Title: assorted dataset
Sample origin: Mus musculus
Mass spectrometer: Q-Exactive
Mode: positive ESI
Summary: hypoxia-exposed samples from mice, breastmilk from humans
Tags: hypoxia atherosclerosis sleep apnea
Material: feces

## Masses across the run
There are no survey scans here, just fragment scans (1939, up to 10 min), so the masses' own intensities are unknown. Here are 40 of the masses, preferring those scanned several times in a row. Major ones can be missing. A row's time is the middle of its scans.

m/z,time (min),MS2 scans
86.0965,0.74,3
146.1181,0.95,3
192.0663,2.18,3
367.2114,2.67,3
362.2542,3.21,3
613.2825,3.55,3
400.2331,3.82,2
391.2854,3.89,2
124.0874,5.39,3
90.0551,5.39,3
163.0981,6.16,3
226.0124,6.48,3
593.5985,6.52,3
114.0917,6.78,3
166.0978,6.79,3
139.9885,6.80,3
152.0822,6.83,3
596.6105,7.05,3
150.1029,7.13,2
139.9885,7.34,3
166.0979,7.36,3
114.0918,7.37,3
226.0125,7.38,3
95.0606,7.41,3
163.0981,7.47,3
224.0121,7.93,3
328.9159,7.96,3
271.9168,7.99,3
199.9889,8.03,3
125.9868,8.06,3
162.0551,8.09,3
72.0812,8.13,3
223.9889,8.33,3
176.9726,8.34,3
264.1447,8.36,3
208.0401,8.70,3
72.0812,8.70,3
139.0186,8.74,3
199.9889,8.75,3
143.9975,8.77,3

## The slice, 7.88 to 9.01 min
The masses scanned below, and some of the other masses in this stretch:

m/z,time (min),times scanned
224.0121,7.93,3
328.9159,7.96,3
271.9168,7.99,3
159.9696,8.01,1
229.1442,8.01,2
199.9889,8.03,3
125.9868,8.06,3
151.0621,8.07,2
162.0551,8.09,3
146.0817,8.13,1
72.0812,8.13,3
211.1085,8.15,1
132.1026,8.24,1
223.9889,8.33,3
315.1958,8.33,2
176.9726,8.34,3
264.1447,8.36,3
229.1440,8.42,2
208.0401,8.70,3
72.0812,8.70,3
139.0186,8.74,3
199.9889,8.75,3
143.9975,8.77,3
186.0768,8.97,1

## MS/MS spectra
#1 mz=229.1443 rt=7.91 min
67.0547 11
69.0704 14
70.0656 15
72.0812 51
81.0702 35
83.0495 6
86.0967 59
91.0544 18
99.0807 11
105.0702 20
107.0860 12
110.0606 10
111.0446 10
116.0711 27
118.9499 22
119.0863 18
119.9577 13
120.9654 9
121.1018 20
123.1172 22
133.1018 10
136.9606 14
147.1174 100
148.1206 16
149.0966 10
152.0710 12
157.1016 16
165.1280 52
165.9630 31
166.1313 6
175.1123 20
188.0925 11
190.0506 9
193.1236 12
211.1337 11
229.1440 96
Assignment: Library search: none. No formula scored well. Precursor loses H2O to 211.1337, 2 H2O to 193.1236, 3 H2O to 175.1123, CH2O2 + H2O to 165.1280. Low-mass fragments fit 165.1280 C11H17O+, 123.1172 C9H15+, 111.0446 C6H7O2+, 107.0860 C8H11+, 99.0807 C6H11O+, 86.0967 C5H12N+, 83.0495 C5H7O+, 81.0702 C6H9+, 72.0812 C4H10N+, 70.0656 C4H8N+, 69.0704 C5H9+, 67.0547 C5H7+.

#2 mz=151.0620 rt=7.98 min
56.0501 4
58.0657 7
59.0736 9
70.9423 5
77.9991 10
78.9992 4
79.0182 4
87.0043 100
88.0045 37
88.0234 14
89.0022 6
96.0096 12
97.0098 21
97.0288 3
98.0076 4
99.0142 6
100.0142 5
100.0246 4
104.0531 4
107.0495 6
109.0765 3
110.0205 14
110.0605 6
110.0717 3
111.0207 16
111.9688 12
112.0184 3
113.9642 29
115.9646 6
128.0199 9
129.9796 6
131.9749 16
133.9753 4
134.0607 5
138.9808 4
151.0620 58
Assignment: Best ion formula, uncertain: C5H12NO2S+. The selected precursor is its M+1 isotope peak.

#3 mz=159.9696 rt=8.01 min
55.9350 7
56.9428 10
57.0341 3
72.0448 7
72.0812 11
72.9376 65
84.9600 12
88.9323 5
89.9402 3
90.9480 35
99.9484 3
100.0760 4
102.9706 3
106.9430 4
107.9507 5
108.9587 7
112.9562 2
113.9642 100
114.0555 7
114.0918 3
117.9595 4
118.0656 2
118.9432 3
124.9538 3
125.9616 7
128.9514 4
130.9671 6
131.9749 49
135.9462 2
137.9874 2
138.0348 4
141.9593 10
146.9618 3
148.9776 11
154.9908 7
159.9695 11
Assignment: Reads as inorganic or metal-containing ion.

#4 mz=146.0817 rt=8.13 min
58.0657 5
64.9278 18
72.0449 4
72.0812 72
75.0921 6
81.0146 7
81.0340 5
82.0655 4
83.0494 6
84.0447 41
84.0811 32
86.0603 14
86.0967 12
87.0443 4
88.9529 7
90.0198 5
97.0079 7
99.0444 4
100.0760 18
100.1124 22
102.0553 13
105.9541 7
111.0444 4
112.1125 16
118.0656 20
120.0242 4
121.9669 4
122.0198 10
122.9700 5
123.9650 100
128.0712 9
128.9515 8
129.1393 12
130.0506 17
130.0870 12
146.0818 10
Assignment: C6H12NO3+; most likely C6H11NO3 as [M+H]+. No structure assigned.
Fragment ions:
- m/z 58.0657 C3H8N+ (C3H4O3 lost)
- m/z 72.0449 C3H6NO+ (C3H6O2 lost)
- m/z 72.0812 C4H10N+ (C2H2O3 lost)
- m/z 81.0340 C5H5O+
- m/z 82.0655 C5H8N+ (CH2O2 + H2O lost)
- m/z 83.0494 C5H7O+ (CH5NO2 lost)
- m/z 84.0447 C4H6NO+ (C2H6O2 lost)
- m/z 84.0811 C5H10N+ (CH2O3 lost)
- m/z 86.0603 C4H8NO+ (C2H4O2 lost)
- m/z 90.0198 C2H4NO3+ (C4H8 lost)
- m/z 99.0444 C5H7O2+ (CH5NO lost)
- m/z 100.0760 C5H10NO+ (CH2O2 lost)
- m/z 102.0553 C4H8NO2+ (C2H4O lost)
- m/z 128.0712 C6H10NO2+ (H2O lost)
- m/z 130.0506 C5H8NO3+ (CH4 lost)
- m/z 146.0818 C6H12NO3+ precursor

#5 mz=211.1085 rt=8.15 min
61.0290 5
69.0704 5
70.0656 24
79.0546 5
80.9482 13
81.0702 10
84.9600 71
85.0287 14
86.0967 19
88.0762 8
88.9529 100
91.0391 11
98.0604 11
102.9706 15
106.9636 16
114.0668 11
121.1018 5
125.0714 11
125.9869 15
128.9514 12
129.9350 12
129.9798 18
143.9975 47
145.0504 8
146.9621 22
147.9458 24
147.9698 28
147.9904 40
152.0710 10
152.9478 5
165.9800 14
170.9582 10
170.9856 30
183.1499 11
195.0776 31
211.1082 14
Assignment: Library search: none. No formula scored well. Low-mass fragments fit 152.0710 C8H10NO2+, 125.0714 C6H9N2O+, 98.0604 C5H8NO+, 91.0391 C3H7O3+, 88.0762 C4H10NO+, 86.0967 C5H12N+, 85.0287 C4H5O2+, 81.0702 C6H9+, 79.0546 C6H7+, 70.0656 C4H8N+, 69.0704 C5H9+, 61.0290 C2H5O2+.

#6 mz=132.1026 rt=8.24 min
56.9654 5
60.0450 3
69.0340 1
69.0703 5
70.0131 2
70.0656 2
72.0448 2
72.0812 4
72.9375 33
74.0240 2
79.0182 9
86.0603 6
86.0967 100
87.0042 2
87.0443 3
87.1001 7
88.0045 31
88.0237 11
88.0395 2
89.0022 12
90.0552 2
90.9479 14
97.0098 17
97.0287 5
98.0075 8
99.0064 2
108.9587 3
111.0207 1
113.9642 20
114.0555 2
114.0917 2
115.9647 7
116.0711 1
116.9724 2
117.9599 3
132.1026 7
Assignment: C6H14NO2+; most likely C6H13NO2 as [M+H]+. No structure assigned. Some main peaks are unassigned, so the spectrum may be mixed.

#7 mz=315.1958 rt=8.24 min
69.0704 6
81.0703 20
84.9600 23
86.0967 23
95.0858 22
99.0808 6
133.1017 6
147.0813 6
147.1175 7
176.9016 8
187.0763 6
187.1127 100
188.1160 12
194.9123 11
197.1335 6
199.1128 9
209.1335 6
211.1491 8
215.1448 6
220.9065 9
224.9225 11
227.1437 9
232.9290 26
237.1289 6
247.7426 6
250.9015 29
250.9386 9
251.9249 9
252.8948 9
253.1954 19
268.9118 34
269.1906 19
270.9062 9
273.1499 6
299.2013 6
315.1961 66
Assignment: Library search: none. No formula scored well. Precursor loses CH2O2 to 269.1906. Low-mass fragments fit 147.1175 C11H15+, 99.0808 C6H11O+, 95.0858 C7H11+, 86.0967 C5H12N+, 81.0703 C6H9+, 69.0704 C5H9+.

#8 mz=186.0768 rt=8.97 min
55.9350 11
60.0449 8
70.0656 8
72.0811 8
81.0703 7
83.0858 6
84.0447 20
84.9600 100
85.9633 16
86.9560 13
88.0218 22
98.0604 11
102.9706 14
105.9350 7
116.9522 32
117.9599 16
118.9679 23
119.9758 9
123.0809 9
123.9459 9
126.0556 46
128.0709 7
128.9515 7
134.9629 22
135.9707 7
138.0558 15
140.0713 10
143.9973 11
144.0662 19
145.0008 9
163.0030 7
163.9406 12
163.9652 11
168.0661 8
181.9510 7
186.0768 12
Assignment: The ion is C8H12NO4+. This ion alone may not settle the call. Some main peaks are unassigned, so the spectrum may be mixed.

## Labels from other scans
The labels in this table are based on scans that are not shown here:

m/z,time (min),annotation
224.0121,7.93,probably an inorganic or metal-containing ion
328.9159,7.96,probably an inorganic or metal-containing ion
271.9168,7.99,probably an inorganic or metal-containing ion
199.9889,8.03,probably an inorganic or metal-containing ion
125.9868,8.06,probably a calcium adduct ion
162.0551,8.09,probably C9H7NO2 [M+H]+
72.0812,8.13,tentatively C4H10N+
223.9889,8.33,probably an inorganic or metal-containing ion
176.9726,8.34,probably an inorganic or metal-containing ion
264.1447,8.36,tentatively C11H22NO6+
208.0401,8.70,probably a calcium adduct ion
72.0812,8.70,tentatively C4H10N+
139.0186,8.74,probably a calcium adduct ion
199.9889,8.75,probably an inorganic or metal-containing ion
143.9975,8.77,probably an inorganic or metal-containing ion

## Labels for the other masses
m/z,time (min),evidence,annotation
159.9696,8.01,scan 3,probably an inorganic or metal-containing ion
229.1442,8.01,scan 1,unknown
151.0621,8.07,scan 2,perhaps an isotope peak of C5H12NO2S+
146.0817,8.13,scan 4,probably C6H11NO3 [M+H]+
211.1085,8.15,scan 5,unknown
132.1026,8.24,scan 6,probably C6H13NO2 [M+H]+ (the spectrum may be mixed)
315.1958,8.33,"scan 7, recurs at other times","unknown (perhaps background, or a peak's tail)"
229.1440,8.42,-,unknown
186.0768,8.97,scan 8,probably C8H12NO4+ (the spectrum may be mixed)